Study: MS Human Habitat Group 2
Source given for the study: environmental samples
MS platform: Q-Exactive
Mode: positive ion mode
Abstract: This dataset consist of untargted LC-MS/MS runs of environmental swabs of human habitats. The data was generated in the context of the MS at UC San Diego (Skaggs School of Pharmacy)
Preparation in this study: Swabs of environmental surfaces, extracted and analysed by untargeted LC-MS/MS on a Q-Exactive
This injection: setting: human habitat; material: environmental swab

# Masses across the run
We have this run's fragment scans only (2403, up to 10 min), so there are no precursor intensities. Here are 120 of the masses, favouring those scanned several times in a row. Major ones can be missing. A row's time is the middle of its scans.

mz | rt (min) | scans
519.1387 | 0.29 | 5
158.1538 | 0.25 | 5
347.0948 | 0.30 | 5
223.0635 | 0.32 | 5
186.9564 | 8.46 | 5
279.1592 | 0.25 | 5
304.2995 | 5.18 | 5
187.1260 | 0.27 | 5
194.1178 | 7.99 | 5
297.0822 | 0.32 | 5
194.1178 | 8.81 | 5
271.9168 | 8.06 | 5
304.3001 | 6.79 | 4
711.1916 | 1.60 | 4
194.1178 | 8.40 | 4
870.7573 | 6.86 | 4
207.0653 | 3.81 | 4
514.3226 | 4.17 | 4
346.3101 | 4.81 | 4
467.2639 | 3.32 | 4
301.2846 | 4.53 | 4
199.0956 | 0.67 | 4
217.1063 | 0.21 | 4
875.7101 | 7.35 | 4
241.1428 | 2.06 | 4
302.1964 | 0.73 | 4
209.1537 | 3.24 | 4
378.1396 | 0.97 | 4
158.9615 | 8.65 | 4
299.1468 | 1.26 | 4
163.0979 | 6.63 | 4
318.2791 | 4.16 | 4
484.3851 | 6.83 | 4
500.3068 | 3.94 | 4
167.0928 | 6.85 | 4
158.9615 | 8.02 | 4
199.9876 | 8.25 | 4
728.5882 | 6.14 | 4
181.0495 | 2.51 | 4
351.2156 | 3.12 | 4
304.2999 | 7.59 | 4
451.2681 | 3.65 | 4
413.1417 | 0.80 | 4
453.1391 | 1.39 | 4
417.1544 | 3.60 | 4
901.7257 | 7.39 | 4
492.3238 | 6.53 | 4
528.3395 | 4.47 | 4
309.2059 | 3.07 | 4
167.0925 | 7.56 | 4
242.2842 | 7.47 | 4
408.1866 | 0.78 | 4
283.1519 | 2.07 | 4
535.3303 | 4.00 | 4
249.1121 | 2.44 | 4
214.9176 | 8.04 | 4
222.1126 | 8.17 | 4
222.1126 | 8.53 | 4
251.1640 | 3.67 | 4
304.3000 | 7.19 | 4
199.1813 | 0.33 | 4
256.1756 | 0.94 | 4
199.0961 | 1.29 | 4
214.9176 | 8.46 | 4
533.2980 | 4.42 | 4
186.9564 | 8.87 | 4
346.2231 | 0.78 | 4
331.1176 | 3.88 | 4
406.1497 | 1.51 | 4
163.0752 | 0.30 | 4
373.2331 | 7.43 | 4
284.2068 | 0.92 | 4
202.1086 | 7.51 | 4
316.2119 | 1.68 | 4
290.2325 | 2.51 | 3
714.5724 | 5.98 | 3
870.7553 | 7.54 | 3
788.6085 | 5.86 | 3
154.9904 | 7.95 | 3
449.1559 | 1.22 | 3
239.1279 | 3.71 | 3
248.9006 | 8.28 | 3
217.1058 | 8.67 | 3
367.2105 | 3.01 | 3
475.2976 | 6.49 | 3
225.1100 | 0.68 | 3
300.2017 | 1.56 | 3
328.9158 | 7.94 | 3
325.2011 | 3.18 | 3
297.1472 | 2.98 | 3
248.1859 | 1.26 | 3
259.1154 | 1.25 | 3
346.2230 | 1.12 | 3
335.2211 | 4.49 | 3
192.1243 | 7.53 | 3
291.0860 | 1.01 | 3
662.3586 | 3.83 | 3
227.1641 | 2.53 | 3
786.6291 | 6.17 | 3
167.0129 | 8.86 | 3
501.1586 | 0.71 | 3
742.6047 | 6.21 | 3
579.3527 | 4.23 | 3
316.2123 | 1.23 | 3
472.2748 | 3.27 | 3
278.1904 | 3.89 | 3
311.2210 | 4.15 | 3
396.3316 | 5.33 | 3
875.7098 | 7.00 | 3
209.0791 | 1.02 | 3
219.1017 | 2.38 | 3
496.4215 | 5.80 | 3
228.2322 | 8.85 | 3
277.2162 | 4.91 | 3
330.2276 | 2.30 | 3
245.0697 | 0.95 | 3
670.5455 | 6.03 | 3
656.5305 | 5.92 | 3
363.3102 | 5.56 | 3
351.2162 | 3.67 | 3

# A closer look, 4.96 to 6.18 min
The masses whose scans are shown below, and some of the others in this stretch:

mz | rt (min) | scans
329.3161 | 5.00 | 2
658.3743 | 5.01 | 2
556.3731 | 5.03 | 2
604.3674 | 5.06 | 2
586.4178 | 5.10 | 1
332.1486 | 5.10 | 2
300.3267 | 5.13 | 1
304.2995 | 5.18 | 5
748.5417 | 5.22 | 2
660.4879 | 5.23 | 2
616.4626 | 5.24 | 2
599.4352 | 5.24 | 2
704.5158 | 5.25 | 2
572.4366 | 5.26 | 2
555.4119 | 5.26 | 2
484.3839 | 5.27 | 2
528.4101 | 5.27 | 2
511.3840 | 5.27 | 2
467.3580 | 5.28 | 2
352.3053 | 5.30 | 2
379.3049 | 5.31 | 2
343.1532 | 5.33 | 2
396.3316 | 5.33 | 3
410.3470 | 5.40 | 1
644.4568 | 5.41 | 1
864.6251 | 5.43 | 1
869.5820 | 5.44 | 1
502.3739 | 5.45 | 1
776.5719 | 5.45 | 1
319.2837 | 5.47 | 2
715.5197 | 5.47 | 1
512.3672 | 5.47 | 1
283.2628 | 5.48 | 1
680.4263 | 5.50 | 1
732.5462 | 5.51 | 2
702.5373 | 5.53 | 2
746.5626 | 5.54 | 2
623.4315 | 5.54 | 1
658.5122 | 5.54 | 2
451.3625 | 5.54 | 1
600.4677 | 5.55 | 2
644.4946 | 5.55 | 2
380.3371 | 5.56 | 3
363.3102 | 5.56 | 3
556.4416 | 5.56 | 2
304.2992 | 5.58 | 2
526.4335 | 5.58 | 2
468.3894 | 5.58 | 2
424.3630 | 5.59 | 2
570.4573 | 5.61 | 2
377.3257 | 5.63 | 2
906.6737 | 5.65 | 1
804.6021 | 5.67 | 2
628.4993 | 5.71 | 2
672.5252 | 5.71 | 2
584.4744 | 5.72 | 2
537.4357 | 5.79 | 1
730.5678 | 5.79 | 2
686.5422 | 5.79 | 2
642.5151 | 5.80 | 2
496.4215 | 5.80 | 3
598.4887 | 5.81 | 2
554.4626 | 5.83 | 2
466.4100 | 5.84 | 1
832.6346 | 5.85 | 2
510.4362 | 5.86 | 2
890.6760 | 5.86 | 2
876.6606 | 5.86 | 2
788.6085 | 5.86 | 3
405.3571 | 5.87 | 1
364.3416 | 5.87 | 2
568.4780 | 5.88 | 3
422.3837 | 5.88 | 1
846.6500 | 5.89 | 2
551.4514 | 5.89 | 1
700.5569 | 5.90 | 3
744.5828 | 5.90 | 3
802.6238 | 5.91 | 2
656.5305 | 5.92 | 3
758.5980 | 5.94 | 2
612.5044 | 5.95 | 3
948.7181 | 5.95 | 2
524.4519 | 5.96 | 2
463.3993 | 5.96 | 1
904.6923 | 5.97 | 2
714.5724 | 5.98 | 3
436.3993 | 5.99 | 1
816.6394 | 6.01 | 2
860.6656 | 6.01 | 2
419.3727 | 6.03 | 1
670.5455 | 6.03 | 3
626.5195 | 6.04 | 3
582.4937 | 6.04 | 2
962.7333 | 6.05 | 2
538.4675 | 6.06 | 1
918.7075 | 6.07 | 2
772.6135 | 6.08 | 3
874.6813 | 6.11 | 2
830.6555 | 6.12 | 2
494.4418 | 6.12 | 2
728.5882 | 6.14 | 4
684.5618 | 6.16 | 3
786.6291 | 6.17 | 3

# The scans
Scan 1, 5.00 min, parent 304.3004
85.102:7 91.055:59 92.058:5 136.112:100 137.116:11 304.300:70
Ion C21H38N+, likely [M]+ of C21H38N; structure open. Estimated probability 0.87. Class: Benzene and substituted derivatives.
Annotated peaks: 85.102 = C6H13+ | 91.055 = C7H7+ | 136.112 = C9H14N+ | 304.300 = precursor

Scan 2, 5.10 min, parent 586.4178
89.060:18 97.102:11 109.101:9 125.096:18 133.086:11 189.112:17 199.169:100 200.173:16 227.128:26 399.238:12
Likely CCCCCCCCCC(=O)OCCOCCOCCOCCOCCOCCOCCOCCOCCO (C28H56O11, [M+NH4]+). Estimated probability 0.74. Class: Fatty Acyls.
Annotated peaks: 89.060 = C4H9O2+ | 97.102 = C7H13+ | 109.101 = C8H13+ | 125.096 = C8H13O+ | 189.112 = C9H17O4+ | 199.169 = C12H23O2+ | 227.128 = C12H19O4+
Candidates for C28H56O11 [M+NH4]+, with the chance of each: CCCCCCCCCC(=O)OCCOCCOCCOCCOCCOCCOCCOCCOCCO (0.74) | other (0.26)

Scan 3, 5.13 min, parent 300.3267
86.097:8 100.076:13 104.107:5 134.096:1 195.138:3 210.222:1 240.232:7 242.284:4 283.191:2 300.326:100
By mass alone: 104.107 C5H14NO+, 100.076 C5H10NO+, 86.097 C5H12N+. Commonly read as 104.107 (choline), 86.097 (leucine or isoleucine immonium), though other structures fit. No formula scored well. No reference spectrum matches.

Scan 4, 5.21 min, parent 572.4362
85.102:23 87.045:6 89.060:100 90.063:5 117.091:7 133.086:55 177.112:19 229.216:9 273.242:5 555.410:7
[M+NH4]+ of C28H58O10; a weak lead is CCCCCCCCCCOCCOCCOCCOCCOCCOCCOCCOCCOCCO or something close to it. Estimated probability 0.52. Class: Organooxygen compounds.
Annotated peaks: 85.102 = C6H13+ | 87.045 = C4H7O2+ | 89.060 = C4H9O2+ | 117.091 = C6H13O2+ | 177.112 = C8H17O4+ | 229.216 = C14H29O2+ | 273.242 = C16H33O3+ | 555.410 = C28H59O10+ (NH3 lost)
Candidates for C28H58O10 [M+NH4]+, with the chance of each: CCCCCCCCCCOCCOCCOCCOCCOCCOCCOCCOCCOCCO (0.46) | CC(C)CCCCCCCOCCOCCOCCOCCOCCOCCOCCOCCOCCO (0.04) | other (0.50)

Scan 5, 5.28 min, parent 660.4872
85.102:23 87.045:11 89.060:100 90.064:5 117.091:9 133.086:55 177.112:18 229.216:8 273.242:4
[M+NH4]+ of C32H66O12; a weak lead is CCCCCCCCCCOCCOCCOCCOCCOCCOCCOCCOCCOCCOCCOCCO or something close to it. Estimated probability 0.52. Class: Organooxygen compounds.
Annotated peaks: 85.102 = C6H13+ | 87.045 = C4H7O2+ | 89.060 = C4H9O2+ | 117.091 = C6H13O2+ | 177.112 = C8H17O4+ | 229.216 = C14H29O2+ | 273.242 = C16H33O3+
Candidates for C32H66O12 [M+NH4]+, with the chance of each: CCCCCCCCCCOCCOCCOCCOCCOCCOCCOCCOCCOCCOCCOCCO (0.29) | other (0.71)

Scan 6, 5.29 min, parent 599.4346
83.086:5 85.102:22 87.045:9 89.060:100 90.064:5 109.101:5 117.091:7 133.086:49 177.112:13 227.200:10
[M+H]+ of C30H62O11; a weak lead is CCCCCCCCCCOCCOCCOCCOCCOCCOCCOCCOCCOCCOCCO or something close to it. Estimated probability 0.53. Class: Organooxygen compounds. This scan alone may not settle the call.
Annotated peaks: 83.086 = C6H11+ | 85.102 = C6H13+ | 87.045 = C4H7O2+ | 89.060 = C4H9O2+ | 109.101 = C8H13+ | 117.091 = C6H13O2+ | 177.112 = C8H17O4+ | 227.200 = C14H27O2+

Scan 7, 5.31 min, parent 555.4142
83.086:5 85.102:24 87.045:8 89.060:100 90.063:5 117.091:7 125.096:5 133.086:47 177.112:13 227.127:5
Comes out with scan 4, and together they fit one molecule, C28H58O10, as [M+NH4]+ there and [M+H]+ here. Going by this scan only: Tentative composition C29H55N4O6+. This spectrum alone may not be enough to confirm it. Estimated probability 0.67.
Annotated peaks: 83.086 = C6H11+ | 85.102 = C6H13+ | 87.045 = C4H7O2+ | 117.091 = C6H13O2+ | 125.096 = C8H13O+ | 227.127 = C12H19O4+

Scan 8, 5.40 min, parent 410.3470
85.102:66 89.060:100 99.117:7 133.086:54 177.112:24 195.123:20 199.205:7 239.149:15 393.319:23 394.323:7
Ion C21H48NO6+, likely [M+NH4]+ of C21H44O6; structure open. Estimated probability 0.98. Class: Organooxygen compounds.
Annotated peaks: 85.102 = C6H13+ | 99.117 = C7H15+ | 195.123 = C8H19O5+ | 199.205 = C13H27O+ | 239.149 = C10H23O6+
Candidates for C21H44O6 [M+NH4]+, with the chance of each: 2-[2-[2-[2-(2-undecoxyethoxy)ethoxy]ethoxy]ethoxy]ethanol, CCCCCCCCCCCOCCOCCOCCOCCOCCO (0.11) | CCCCCCCCCCOCC(C)OCCOCCOCCOCCO (in silico) (0.06) | CCCCCCCCCCOCCCOCCOCCOCCOCCO (in silico) (0.05) | other (0.78)

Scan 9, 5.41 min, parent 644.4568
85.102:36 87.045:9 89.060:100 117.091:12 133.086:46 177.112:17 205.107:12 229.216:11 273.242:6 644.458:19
Ion C31H66NO12+, likely [M+NH4]+ of C31H62O12; structure open. Estimated probability 0.94. Class: Carboxylic acids and derivatives.
Annotated peaks: 85.102 = C6H13+ | 87.045 = C4H7O2+ | 89.060 = C4H9O2+ | 117.091 = C6H13O2+ | 177.112 = C8H17O4+ | 205.107 = C9H17O5+ | 229.216 = C14H29O2+ | 273.242 = C16H33O3+ | 644.458 = precursor
Candidates for C31H62O12 [M+NH4]+, with the chance of each: CCCCCCCCCCOCCOCCOCCOCCOCCOCCOCCOCCOCCOCCC(=O)O (0.25) | CCCCCCCCCCOCCOCCOCCOCCOCCOCCOCCOCCOCCOCCOC=O (in silico) (0.04) | other (0.71)

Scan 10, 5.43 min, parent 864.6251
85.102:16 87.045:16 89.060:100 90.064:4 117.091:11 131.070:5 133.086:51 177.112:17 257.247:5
Ion C42H90NO16+, likely [M+NH4]+ of C42H86O16; structure open. Estimated probability 0.92. Class: Organooxygen compounds.
Annotated peaks: 85.102 = C6H13+ | 87.045 = C4H7O2+ | 89.060 = C4H9O2+ | 117.091 = C6H13O2+ | 131.070 = C6H11O3+ | 177.112 = C8H17O4+ | 257.247 = C16H33O2+

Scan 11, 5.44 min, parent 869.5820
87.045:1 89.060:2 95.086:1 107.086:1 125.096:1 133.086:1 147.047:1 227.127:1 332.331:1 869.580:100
Elutes with scan 10, and the two masses fit one molecule, C42H86O16, as [M+NH4]+ there and [M+Na]+ here. The ion is then C42H86NaO16+.
Annotated peaks: 87.045 = C4H7O2+ | 89.060 = C4H9O2+ | 95.086 = C7H11+ | 107.086 = C8H11+ | 125.096 = C8H13O+ | 869.580 = precursor

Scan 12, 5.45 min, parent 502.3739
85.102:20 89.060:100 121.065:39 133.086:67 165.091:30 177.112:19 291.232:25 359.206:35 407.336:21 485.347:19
Ion formula C27H52NO7+; adduct and structure open. Estimated probability 1.00. Class: Benzene and substituted derivatives.
Annotated peaks: 85.102 = C6H13+ | 121.065 = C8H9O+ | 165.091 = C10H13O2+ | 359.206 = C18H31O7+ | 407.336 = C22H47O6+ (C5H5NO lost) | 485.347 = C27H49O7+ (NH3 lost)

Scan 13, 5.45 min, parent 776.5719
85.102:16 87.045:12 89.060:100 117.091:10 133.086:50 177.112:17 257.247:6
Ion C38H82NO14+, likely [M+NH4]+ of C38H78O14; structure open. Estimated probability 0.91. Class: Organooxygen compounds.
Annotated peaks: 85.102 = C6H13+ | 87.045 = C4H7O2+ | 89.060 = C4H9O2+ | 117.091 = C6H13O2+ | 177.112 = C8H17O4+ | 257.247 = C16H33O2+

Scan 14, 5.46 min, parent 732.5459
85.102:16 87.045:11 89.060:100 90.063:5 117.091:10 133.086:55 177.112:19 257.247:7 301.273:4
[M+NH4]+ of C36H74O13; a weak lead is CCCCCCCCCCCCOCCOCCOCCOCCOCCOCCOCCOCCOCCOCCOCCOCCO or something close to it. Estimated probability 0.55. Class: Organooxygen compounds.
Annotated peaks: 85.102 = C6H13+ | 87.045 = C4H7O2+ | 89.060 = C4H9O2+ | 117.091 = C6H13O2+ | 177.112 = C8H17O4+ | 257.247 = C16H33O2+ | 301.273 = C18H37O3+

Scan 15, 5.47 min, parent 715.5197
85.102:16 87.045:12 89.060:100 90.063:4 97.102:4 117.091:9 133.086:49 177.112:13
Comes out with scan 14, and together they fit one molecule, C36H74O13, as [M+NH4]+ there and [M+H]+ here. So this ion is probably C36H75O13+.
Annotated peaks: 85.102 = C6H13+ | 87.045 = C4H7O2+ | 89.060 = C4H9O2+ | 97.102 = C7H13+ | 117.091 = C6H13O2+ | 177.112 = C8H17O4+

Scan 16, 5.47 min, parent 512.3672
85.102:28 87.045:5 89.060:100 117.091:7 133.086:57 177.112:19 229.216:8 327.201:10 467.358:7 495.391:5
By mass alone: 117.091 C6H13O2+, 89.060 C4H9O2+, 87.045 C4H7O2+, 85.102 C6H13+. Commonly read as 89.060 (polyethylene glycol unit), though other structures fit. No formula scored well. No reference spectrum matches.

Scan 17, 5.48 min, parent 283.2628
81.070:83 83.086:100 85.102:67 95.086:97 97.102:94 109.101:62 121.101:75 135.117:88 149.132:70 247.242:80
Ion formula C18H35O2+; adduct and structure open. Estimated probability 1.00.
Annotated peaks: 81.070 = C6H9+ | 83.086 = C6H11+ | 85.102 = C6H13+ | 95.086 = C7H11+ | 97.102 = C7H13+ | 109.101 = C8H13+ | 121.101 = C9H13+ | 135.117 = C10H15+ | 149.132 = C11H17+ | 247.242 = C18H31+ (2 H2O lost)

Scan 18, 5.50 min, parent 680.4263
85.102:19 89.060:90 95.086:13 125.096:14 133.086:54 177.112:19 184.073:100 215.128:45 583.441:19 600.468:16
Precursor ion composition C37H63NO8P+; no structure assigned.
Annotated peaks: 85.102 = C6H13+ | 95.086 = C7H11+ | 125.096 = C8H13O+ | 184.073 = C5H15NO4P+ | 215.128 = C11H19O4+

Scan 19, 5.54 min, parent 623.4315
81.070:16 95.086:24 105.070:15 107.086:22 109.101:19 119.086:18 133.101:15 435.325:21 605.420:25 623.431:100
Ion formula C39H59O6+; adduct and structure open. Estimated probability 0.96.
Annotated peaks: 81.070 = C6H9+ | 95.086 = C7H11+ | 105.070 = C8H9+ | 107.086 = C8H11+ | 109.101 = C8H13+ | 119.086 = C9H11+ | 435.325 = C30H43O2+ | 605.420 = C39H57O5+ (H2O lost) | 623.431 = precursor

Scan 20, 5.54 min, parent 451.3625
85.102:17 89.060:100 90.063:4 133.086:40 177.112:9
Ion formula C24H51O7+; adduct and structure open. Estimated probability 1.00. Class: Organooxygen compounds.
Annotated peaks: 85.102 = C6H13+

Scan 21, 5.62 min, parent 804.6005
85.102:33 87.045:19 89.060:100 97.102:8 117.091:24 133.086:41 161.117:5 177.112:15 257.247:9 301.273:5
Ion C40H86NO14+, likely [M+NH4]+ of C40H82O14; structure open. Estimated probability 0.90. Class: Organooxygen compounds.
Annotated peaks: 85.102 = C6H13+ | 87.045 = C4H7O2+ | 89.060 = C4H9O2+ | 97.102 = C7H13+ | 117.091 = C6H13O2+ | 161.117 = C8H17O3+ | 177.112 = C8H17O4+ | 257.247 = C16H33O2+ | 301.273 = C18H37O3+
Candidates for C40H82O14 [M+NH4]+, with the chance of each: CCCCCCCCCCCCCCOCCOCCOCCOCCOCCOCCOCCOCCOCCOCCOCCOCCOCCO (0.49) | other (0.51)

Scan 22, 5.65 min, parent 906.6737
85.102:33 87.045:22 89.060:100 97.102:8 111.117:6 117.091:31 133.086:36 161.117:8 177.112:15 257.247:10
Ion C45H96NO16+, likely [M+NH4]+ of C45H92O16; structure open. Estimated probability 0.91.
Annotated peaks: 85.102 = C6H13+ | 87.045 = C4H7O2+ | 89.060 = C4H9O2+ | 97.102 = C7H13+ | 111.117 = C8H15+ | 117.091 = C6H13O2+ | 161.117 = C8H17O3+ | 177.112 = C8H17O4+ | 257.247 = C16H33O2+
Candidates for C45H92O16 [M+NH4]+, with the chance of each: CCCCCCCCCCCCCCCOCCOCCOCCOCCOCCOCCOCCOCCOCCOCCOCCOCCOCCOCCOCCO (0.22) | other (0.78)

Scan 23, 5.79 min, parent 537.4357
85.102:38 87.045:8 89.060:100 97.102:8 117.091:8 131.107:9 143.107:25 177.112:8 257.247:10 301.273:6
Ion C29H61O8+, likely [M+H]+ of C29H60O8; structure open. Estimated probability 0.85. Class: Organooxygen compounds.
Annotated peaks: 85.102 = C6H13+ | 87.045 = C4H7O2+ | 97.102 = C7H13+ | 117.091 = C6H13O2+ | 131.107 = C7H15O2+ | 143.107 = C8H15O2+ | 257.247 = C16H33O2+ | 301.273 = C18H37O3+
Candidates for C29H60O8 [M+H]+, with the chance of each: CCCCCCCCCCCCOCCOCCOCCOCCOCCOCCOCCOC(C)C (0.11) | CCCCCCCCCCCCOCCOCCOCCOCCOCCCCCOCCOCCO (0.10) | CCCCCCCCCCCCOCC(C)OCC(C)OCC(C)OCCOCCOCCOCCO (0.04) | other (0.75)

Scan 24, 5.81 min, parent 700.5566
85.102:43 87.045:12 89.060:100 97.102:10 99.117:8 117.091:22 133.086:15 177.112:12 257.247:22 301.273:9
Ion C36H78NO11+, likely [M+NH4]+ of C36H74O11; structure open. Estimated probability 0.93. Class: Organooxygen compounds.
Annotated peaks: 85.102 = C6H13+ | 87.045 = C4H7O2+ | 89.060 = C4H9O2+ | 97.102 = C7H13+ | 99.117 = C7H15+ | 117.091 = C6H13O2+ | 177.112 = C8H17O4+ | 257.247 = C16H33O2+ | 301.273 = C18H37O3+
Candidates for C36H74O11 [M+NH4]+, with the chance of each: CCCCCCCCCCCCCCCCOCCOCCOCCOCCOCCOCCOCCOCCOCCOCCO (0.50) | other (0.50)

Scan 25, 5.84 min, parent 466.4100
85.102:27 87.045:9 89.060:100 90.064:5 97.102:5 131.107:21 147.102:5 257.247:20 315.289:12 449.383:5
Ion C25H56NO6+, likely [M+NH4]+ of C25H52O6; structure open. Estimated probability 0.96. Class: Organooxygen compounds.
Annotated peaks: 85.102 = C6H13+ | 87.045 = C4H7O2+ | 97.102 = C7H13+ | 131.107 = C7H15O2+ | 147.102 = C7H15O3+ | 449.383 = C25H53O6+ (NH3 lost)
Candidates for C25H52O6 [M+NH4]+, with the chance of each: CCCCCCCCCCCCOCCOCCOCC(C)OCC(C)OCC(C)O (in silico) (0.11) | CCCCCCCCCCCCOCC(C)OCC(C)OCC(C)OCCOCCO (0.06) | other (0.83)

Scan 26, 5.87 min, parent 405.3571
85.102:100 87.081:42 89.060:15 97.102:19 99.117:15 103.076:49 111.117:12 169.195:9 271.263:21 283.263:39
Ion C23H49O5+, likely [M+H]+ of C23H48O5; structure open. Estimated probability 0.96. Class: Organooxygen compounds.
Annotated peaks: 85.102 = C6H13+ | 87.081 = C5H11O+ | 97.102 = C7H13+ | 99.117 = C7H15+ | 103.076 = C5H11O2+ | 111.117 = C8H15+ | 169.195 = C12H25+ | 271.263 = C17H35O2+
Candidates for C23H48O5 [M+H]+, with the chance of each: CCCCCCCCCCCCOCCOCC(C)OCC(C)OCC(C)O (in silico) (0.17) | other (0.83)

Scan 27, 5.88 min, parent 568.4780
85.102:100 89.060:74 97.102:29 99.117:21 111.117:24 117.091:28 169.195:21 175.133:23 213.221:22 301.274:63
[M+NH4]+ of C30H62O8; a weak lead is CCCCCCCCCCCCOCC(C)OCC(C)OCC(C)OCC(C)OCCOCCOCCO or something close to it. Estimated probability 0.52. Class: Organooxygen compounds.
Annotated peaks: 85.102 = C6H13+ | 97.102 = C7H13+ | 99.117 = C7H15+ | 111.117 = C8H15+ | 117.091 = C6H13O2+ | 169.195 = C12H25+ | 175.133 = C9H19O3+ | 213.221 = C14H29O+ | 301.274 = C18H37O3+

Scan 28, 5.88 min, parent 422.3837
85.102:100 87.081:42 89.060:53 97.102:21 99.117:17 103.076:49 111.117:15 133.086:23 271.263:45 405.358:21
Comes out with scan 26, and the two masses fit one molecule, C23H48O5, as [M+H]+ there and [M+NH4]+ here. So this ion is probably C23H52NO5+.
Annotated peaks: 85.102 = C6H13+ | 87.081 = C5H11O+ | 97.102 = C7H13+ | 99.117 = C7H15+ | 103.076 = C5H11O2+ | 111.117 = C8H15+ | 405.358 = C23H49O5+ (NH3 lost)
Candidates for C23H48O5 [M+NH4]+, with the chance of each: CCCCCCCCCCCCOCCOCC(C)OCC(C)OCC(C)O (in silico) (0.17) | other (0.83)

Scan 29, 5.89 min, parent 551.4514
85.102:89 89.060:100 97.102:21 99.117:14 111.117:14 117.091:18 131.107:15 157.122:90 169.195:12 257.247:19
Comes out with scan 27, and the two masses fit one molecule, C30H62O8, as [M+NH4]+ there and [M+H]+ here. That would make the ion C30H63O8+.
Annotated peaks: 85.102 = C6H13+ | 97.102 = C7H13+ | 99.117 = C7H15+ | 111.117 = C8H15+ | 117.091 = C6H13O2+ | 131.107 = C7H15O2+ | 157.122 = C9H17O2+ | 169.195 = C12H25+ | 257.247 = C16H33O2+

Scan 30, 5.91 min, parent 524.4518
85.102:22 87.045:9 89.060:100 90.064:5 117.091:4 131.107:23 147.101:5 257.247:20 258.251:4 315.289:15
Ion C28H62NO7+, likely [M+NH4]+ of C28H58O7; structure open. Estimated probability 0.98. Class: Organooxygen compounds.
Annotated peaks: 85.102 = C6H13+ | 87.045 = C4H7O2+ | 117.091 = C6H13O2+ | 131.107 = C7H15O2+ | 147.101 = C7H15O3+ | 257.247 = C16H33O2+

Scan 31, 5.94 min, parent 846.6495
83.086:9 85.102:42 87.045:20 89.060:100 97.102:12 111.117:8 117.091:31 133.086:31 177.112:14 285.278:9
Ion C43H92NO14+, likely [M+NH4]+ of C43H88O14; structure open. Estimated probability 0.90. Class: Organooxygen compounds.
Annotated peaks: 83.086 = C6H11+ | 85.102 = C6H13+ | 87.045 = C4H7O2+ | 89.060 = C4H9O2+ | 97.102 = C7H13+ | 111.117 = C8H15+ | 117.091 = C6H13O2+ | 177.112 = C8H17O4+ | 285.278 = C18H37O2+

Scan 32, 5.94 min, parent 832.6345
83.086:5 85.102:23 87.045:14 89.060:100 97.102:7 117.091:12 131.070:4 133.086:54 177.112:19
Ion C42H90NO14+, likely [M+NH4]+ of C42H86O14; structure open. Estimated probability 0.96. Class: Organooxygen compounds.
Annotated peaks: 83.086 = C6H11+ | 85.102 = C6H13+ | 87.045 = C4H7O2+ | 89.060 = C4H9O2+ | 97.102 = C7H13+ | 117.091 = C6H13O2+ | 131.070 = C6H11O3+ | 177.112 = C8H17O4+

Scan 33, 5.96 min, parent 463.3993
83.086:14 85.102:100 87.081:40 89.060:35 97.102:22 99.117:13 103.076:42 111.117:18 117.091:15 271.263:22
Ion C26H55O6+, likely [M+H]+ of C26H54O6; structure open. Estimated probability 0.95. Class: Organooxygen compounds.
Annotated peaks: 83.086 = C6H11+ | 85.102 = C6H13+ | 87.081 = C5H11O+ | 97.102 = C7H13+ | 99.117 = C7H15+ | 103.076 = C5H11O2+ | 111.117 = C8H15+ | 117.091 = C6H13O2+ | 271.263 = C17H35O2+

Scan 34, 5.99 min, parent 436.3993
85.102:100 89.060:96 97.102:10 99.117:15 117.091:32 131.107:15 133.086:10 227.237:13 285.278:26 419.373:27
Ion C24H54NO5+, likely [M+NH4]+ of C24H50O5; structure open. Estimated probability 0.96. Class: Organooxygen compounds.
Annotated peaks: 85.102 = C6H13+ | 97.102 = C7H13+ | 99.117 = C7H15+ | 117.091 = C6H13O2+ | 131.107 = C7H15O2+ | 227.237 = C15H31O+ | 419.373 = C24H51O5+ (NH3 lost)
Candidates for C24H50O5 [M+NH4]+, with the chance of each: 2-[2-[2-(2-hexadecoxyethoxy)ethoxy]ethoxy]ethanol, CCCCCCCCCCCCCCCCOCCOCCOCCOCCO (0.43) | CCCCCCCCCCCCOCC(C)OCC(C)OCC(C)OCC(C)O (0.08) | CCCCCCCCCCCCCCCOCC(C)OCCOCCOCCO (in silico) (0.03) | other (0.46)

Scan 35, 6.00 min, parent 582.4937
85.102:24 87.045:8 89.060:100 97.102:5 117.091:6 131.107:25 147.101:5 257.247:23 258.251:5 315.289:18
Ion C31H68NO8+, likely [M+NH4]+ of C31H64O8; structure open. Estimated probability 0.95. Class: Organooxygen compounds.
Annotated peaks: 85.102 = C6H13+ | 87.045 = C4H7O2+ | 97.102 = C7H13+ | 117.091 = C6H13O2+ | 131.107 = C7H15O2+ | 147.101 = C7H15O3+ | 257.247 = C16H33O2+ | 315.289 = C19H39O3+

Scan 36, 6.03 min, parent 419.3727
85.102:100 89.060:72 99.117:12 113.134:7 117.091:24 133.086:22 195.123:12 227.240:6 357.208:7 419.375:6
Comes out with scan 34, and the two masses fit one molecule, C24H50O5, as [M+NH4]+ there and [M+H]+ here. That would make the ion C24H51O5+.
Annotated peaks: 85.102 = C6H13+ | 99.117 = C7H15+ | 117.091 = C6H13O2+ | 195.123 = C8H19O5+ | 419.375 = precursor

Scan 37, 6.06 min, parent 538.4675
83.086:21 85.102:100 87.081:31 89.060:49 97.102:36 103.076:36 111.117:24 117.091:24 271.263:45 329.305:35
Ion C29H64NO7+, likely [M+NH4]+ of C29H60O7; structure open. Estimated probability 0.98. Class: Organooxygen compounds.
Annotated peaks: 83.086 = C6H11+ | 85.102 = C6H13+ | 87.081 = C5H11O+ | 97.102 = C7H13+ | 103.076 = C5H11O2+ | 111.117 = C8H15+ | 117.091 = C6H13O2+ | 271.263 = C17H35O2+

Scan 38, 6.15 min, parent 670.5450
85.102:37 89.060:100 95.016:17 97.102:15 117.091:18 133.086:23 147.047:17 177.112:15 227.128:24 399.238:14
Tentative composition C35H76NO10+. Estimated probability 0.69.
Annotated peaks: 85.102 = C6H13+ | 97.102 = C7H13+ | 117.091 = C6H13O2+ | 227.128 = C12H19O4+
Candidates for C35H72O10 [M+NH4]+, with the chance of each: CCCCCCCCCCCCCOCC(C)OCC(C)OCC(C)OCC(C)OCCOCCOCCOCCOCCO (0.09) | CCCCCCCCCCCCCCOCC(C)OCC(C)OCC(C)OCCOCCOCCOCCOCCOCCO (0.04) | CCCCCCCCCCCCOCC(C)OCC(C)OCC(C)OCC(C)OCC(C)OCCOCCOCCOCCO (0.03) | other (0.84)

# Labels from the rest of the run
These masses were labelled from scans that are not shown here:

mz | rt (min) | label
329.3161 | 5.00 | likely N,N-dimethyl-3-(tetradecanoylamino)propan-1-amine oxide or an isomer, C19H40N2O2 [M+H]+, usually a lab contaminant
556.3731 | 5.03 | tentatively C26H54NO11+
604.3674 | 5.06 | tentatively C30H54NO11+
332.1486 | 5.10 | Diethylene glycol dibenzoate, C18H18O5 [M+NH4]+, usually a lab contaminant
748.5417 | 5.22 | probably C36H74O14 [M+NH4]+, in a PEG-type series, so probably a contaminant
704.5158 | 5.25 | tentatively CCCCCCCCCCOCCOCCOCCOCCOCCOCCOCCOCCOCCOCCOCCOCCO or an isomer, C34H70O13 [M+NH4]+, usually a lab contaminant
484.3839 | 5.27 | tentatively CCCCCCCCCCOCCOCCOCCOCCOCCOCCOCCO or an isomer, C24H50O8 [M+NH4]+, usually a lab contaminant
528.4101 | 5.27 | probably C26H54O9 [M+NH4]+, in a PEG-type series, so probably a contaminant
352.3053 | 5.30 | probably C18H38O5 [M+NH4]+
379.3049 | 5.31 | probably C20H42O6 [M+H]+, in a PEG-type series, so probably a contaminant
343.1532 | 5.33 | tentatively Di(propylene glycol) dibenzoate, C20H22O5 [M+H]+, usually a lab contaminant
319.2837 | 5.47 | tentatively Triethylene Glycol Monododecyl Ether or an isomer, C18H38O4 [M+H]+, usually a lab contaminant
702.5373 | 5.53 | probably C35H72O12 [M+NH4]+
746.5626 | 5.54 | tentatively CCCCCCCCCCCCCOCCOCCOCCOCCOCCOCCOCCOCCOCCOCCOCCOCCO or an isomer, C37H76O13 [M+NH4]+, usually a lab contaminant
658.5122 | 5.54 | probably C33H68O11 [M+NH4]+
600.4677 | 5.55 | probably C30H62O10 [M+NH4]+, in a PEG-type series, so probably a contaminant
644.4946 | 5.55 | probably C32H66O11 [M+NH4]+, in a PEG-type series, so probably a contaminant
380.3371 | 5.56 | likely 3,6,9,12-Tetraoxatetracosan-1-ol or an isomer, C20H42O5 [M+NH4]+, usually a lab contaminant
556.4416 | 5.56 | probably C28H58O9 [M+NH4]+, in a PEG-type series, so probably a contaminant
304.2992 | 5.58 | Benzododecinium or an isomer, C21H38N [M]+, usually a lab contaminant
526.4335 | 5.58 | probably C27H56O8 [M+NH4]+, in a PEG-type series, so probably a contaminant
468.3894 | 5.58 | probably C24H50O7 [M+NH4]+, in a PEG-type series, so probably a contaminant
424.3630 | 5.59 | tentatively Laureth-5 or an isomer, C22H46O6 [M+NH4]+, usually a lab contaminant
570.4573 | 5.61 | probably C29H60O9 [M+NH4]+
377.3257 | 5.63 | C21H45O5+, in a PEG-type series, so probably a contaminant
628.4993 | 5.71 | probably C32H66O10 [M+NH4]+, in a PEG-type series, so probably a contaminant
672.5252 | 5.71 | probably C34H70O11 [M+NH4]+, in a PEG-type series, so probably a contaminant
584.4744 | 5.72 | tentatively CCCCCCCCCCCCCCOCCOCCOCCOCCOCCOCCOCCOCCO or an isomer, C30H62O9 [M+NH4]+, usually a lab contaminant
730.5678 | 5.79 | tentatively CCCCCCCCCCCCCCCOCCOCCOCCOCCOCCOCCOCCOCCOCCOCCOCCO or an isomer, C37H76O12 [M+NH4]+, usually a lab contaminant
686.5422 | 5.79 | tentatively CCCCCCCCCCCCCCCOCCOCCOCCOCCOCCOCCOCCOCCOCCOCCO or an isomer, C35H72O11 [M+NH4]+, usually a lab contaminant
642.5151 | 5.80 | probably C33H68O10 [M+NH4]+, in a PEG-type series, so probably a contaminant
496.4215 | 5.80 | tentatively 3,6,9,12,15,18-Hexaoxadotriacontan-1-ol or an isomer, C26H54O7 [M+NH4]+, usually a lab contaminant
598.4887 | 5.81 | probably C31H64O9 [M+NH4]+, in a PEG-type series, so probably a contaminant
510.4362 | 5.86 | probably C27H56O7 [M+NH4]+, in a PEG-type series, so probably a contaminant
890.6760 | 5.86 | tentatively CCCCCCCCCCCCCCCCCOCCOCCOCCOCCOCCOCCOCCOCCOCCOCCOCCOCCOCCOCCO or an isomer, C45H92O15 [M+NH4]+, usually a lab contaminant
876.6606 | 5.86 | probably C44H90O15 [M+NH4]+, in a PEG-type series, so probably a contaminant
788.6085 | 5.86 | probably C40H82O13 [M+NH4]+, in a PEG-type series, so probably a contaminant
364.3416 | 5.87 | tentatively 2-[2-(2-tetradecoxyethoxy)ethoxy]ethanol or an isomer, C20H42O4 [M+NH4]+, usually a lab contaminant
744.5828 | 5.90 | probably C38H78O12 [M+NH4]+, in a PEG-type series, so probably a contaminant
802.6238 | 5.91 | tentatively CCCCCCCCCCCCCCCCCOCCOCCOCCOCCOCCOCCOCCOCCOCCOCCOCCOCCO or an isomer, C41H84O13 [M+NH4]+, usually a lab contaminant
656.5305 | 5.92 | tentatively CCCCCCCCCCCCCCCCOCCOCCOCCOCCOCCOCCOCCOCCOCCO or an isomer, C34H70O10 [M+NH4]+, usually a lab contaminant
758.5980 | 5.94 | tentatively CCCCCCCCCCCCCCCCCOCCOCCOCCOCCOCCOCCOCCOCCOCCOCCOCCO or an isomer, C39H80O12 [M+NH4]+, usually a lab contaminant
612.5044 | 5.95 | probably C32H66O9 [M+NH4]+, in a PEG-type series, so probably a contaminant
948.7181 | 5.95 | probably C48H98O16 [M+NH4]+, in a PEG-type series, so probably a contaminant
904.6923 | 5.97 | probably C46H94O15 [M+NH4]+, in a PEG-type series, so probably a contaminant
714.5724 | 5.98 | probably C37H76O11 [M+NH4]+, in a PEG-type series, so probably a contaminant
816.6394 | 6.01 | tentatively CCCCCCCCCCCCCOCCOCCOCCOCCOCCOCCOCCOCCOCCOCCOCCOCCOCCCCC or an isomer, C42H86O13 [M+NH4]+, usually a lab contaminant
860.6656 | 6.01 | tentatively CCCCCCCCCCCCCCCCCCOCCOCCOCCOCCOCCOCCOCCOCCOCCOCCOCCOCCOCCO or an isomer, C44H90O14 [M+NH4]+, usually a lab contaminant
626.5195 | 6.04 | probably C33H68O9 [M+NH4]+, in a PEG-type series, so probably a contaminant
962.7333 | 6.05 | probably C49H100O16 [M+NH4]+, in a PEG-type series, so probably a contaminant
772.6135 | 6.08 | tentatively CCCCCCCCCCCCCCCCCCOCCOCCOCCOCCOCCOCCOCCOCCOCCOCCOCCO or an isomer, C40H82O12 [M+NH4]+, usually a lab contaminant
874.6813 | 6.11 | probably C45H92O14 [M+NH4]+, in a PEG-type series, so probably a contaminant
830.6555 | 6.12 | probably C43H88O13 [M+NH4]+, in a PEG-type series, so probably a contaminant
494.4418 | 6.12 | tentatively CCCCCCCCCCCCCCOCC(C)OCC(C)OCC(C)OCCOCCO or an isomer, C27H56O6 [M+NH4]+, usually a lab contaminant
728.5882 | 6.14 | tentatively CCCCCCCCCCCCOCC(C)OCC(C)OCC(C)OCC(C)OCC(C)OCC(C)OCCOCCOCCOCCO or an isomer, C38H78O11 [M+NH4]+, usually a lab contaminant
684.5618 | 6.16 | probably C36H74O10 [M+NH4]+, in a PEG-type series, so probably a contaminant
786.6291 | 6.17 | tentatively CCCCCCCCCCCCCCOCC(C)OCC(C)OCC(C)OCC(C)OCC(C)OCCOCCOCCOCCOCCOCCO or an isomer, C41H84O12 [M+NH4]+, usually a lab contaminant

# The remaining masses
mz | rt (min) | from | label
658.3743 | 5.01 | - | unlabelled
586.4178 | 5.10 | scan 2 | likely CCCCCCCCCC(=O)OCCOCCOCCOCCOCCOCCOCCOCCOCCO, C28H56O11 [M+NH4]+, usually a lab contaminant
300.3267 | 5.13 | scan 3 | unlabelled
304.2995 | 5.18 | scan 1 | probably C21H38N [M]+
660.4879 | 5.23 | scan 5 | tentatively CCCCCCCCCCOCCOCCOCCOCCOCCOCCOCCOCCOCCOCCOCCO or an isomer, C32H66O12 [M+NH4]+, usually a lab contaminant
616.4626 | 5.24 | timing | probably [M+NH4]+ of the molecule that gives 599.4352 (tentatively CCCCCCCCCCOCCOCCOCCOCCOCCOCCOCCOCCOCCOCCO or an isomer), usually a lab contaminant
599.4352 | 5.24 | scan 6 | tentatively CCCCCCCCCCOCCOCCOCCOCCOCCOCCOCCOCCOCCOCCO or an isomer, C30H62O11 [M+H]+, usually a lab contaminant
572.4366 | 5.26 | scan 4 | tentatively CCCCCCCCCCOCCOCCOCCOCCOCCOCCOCCOCCOCCO or an isomer, C28H58O10 [M+NH4]+, usually a lab contaminant
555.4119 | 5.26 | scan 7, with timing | tentatively C29H55N4O6+, though it may just be [M+H]+ of the molecule that gives 572.4366 (tentatively CCCCCCCCCCOCCOCCOCCOCCOCCOCCOCCOCCOCCO or an isomer), usually a lab contaminant
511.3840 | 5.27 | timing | probably [M+H]+ of the molecule that gives 528.4101 (C26H54O9), in a PEG-type series, so probably a contaminant
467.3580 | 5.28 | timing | probably [M+H]+ of the molecule that gives 484.3839 (tentatively CCCCCCCCCCOCCOCCOCCOCCOCCOCCOCCO or an isomer), usually a lab contaminant
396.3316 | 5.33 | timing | probably [M+NH4]+ of the molecule that gives 379.3049 (C20H42O6), in a PEG-type series, so probably a contaminant
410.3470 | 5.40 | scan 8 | probably C21H44O6 [M+NH4]+
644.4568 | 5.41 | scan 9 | probably C31H62O12 [M+NH4]+
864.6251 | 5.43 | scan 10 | probably C42H86O16 [M+NH4]+, in a PEG-type series, so probably a contaminant
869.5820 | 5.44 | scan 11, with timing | probably [M+Na]+ of the molecule that gives 864.6251 (C42H86O16), in a PEG-type series, so probably a contaminant
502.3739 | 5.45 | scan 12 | C27H52NO7+, in a PEG-type series, so probably a contaminant
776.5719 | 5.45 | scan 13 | probably C38H78O14 [M+NH4]+, in a PEG-type series, so probably a contaminant
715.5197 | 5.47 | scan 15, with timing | probably [M+H]+ of the molecule that gives 732.5462 (C36H74O13), usually a lab contaminant
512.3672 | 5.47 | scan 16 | unlabelled
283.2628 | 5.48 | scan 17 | C18H35O2+
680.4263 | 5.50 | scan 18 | C37H63NO8P+
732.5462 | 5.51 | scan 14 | tentatively CCCCCCCCCCCCOCCOCCOCCOCCOCCOCCOCCOCCOCCOCCOCCOCCO or an isomer, C36H74O13 [M+NH4]+, usually a lab contaminant
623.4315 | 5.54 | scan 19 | C39H59O6+
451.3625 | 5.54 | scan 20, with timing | probably [M+H]+ of the molecule that gives 468.3894 (C24H50O7), in a PEG-type series, so probably a contaminant
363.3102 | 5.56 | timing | probably [M+H]+ of the molecule that gives 380.3371 (likely 3,6,9,12-Tetraoxatetracosan-1-ol or an isomer), usually a lab contaminant
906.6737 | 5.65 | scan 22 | probably C45H92O16 [M+NH4]+, in a PEG-type series, so probably a contaminant
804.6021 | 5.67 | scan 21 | probably C40H82O14 [M+NH4]+, in a PEG-type series, so probably a contaminant
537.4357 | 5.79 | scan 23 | probably C29H60O8 [M+H]+, in a PEG-type series, so probably a contaminant
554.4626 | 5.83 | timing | probably [M+NH4]+ of the molecule that gives 537.4357 (C29H60O8), in a PEG-type series, so probably a contaminant
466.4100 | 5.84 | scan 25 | probably C25H52O6 [M+NH4]+, in a PEG-type series, so probably a contaminant
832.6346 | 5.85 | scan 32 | probably C42H86O14 [M+NH4]+, in a PEG-type series, so probably a contaminant
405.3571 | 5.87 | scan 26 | probably C23H48O5 [M+H]+, in a PEG-type series, so probably a contaminant
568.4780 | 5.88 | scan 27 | tentatively CCCCCCCCCCCCOCC(C)OCC(C)OCC(C)OCC(C)OCCOCCOCCO or an isomer, C30H62O8 [M+NH4]+, usually a lab contaminant
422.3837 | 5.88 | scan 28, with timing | probably [M+NH4]+ of the molecule that gives 405.3571 (C23H48O5), in a PEG-type series, so probably a contaminant
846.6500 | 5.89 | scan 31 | probably C43H88O14 [M+NH4]+, in a PEG-type series, so probably a contaminant
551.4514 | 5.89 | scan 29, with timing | probably [M+H]+ of the molecule that gives 568.4780 (C30H62O8), usually a lab contaminant
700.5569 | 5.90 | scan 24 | probably C36H74O11 [M+NH4]+, in a PEG-type series, so probably a contaminant
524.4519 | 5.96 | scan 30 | probably C28H58O7 [M+NH4]+, in a PEG-type series, so probably a contaminant
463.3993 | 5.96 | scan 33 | probably C26H54O6 [M+H]+
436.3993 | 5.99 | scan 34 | probably C24H50O5 [M+NH4]+, in a PEG-type series, so probably a contaminant
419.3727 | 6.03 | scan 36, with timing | probably [M+H]+ of the molecule that gives 436.3993 (C24H50O5), in a PEG-type series, so probably a contaminant
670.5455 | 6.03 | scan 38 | tentatively C35H76NO10+, in a PEG-type series, so probably a contaminant
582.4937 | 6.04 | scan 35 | probably C31H64O8 [M+NH4]+, in a PEG-type series, so probably a contaminant
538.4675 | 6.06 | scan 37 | probably C29H60O7 [M+NH4]+, in a PEG-type series, so probably a contaminant
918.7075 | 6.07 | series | probably a PEG-type polymer or detergent, in a series 44.026 Da apart in neutral mass

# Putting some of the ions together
- At 5.24 min, 2 masses probably come from one molecule, tentatively CCCCCCCCCCOCCOCCOCCOCCOCCOCCOCCOCCOCCOCCO or an isomer (C30H62O11), usually a lab contaminant: 599.4352 [M+H]+ and 616.4626 [M+NH4]+.
- At 5.27 min, 2 masses probably come from one molecule, tentatively CCCCCCCCCCOCCOCCOCCOCCOCCOCCOCCO or an isomer (C24H50O8), usually a lab contaminant: 484.3839 [M+NH4]+ and 467.3580 [M+H]+.
- At 5.27 min, 2 masses probably come from one molecule, C26H54O9, in a PEG-type series, so probably a contaminant: 528.4101 [M+NH4]+ and 511.3840 [M+H]+.
- At 5.31 min, 2 masses probably come from one molecule, C20H42O6, in a PEG-type series, so probably a contaminant: 379.3049 [M+H]+ and 396.3316 [M+NH4]+.
- At 5.43 min, 2 masses probably come from one molecule, C42H86O16, in a PEG-type series, so probably a contaminant: 864.6251 [M+NH4]+ and 869.5820 [M+Na]+.
- At 5.51 min, 2 masses probably come from one molecule, tentatively CCCCCCCCCCCCOCCOCCOCCOCCOCCOCCOCCOCCOCCOCCOCCOCCO or an isomer (C36H74O13), usually a lab contaminant: 732.5462 [M+NH4]+ and 715.5197 [M+H]+.
- At 5.56 min, 2 masses probably come from one molecule, likely 3,6,9,12-Tetraoxatetracosan-1-ol or an isomer (C20H42O5), usually a lab contaminant: 380.3371 [M+NH4]+ and 363.3102 [M+H]+.
- At 5.58 min, 2 masses probably come from one molecule, C24H50O7, in a PEG-type series, so probably a contaminant: 468.3894 [M+NH4]+ and 451.3625 [M+H]+.
- At 5.79 min, 2 masses probably come from one molecule, C29H60O8, in a PEG-type series, so probably a contaminant: 537.4357 [M+H]+ and 554.4626 [M+NH4]+.
- At 5.87 min, 2 masses probably come from one molecule, C23H48O5, in a PEG-type series, so probably a contaminant: 405.3571 [M+H]+ and 422.3837 [M+NH4]+.
- At 5.88 min, 2 masses probably come from one molecule, tentatively CCCCCCCCCCCCOCC(C)OCC(C)OCC(C)OCC(C)OCCOCCOCCO or an isomer (C30H62O8), usually a lab contaminant: 568.4780 [M+NH4]+ and 551.4514 [M+H]+.
- At 5.99 min, 2 masses probably come from one molecule, C24H50O5, in a PEG-type series, so probably a contaminant: 436.3993 [M+NH4]+ and 419.3727 [M+H]+.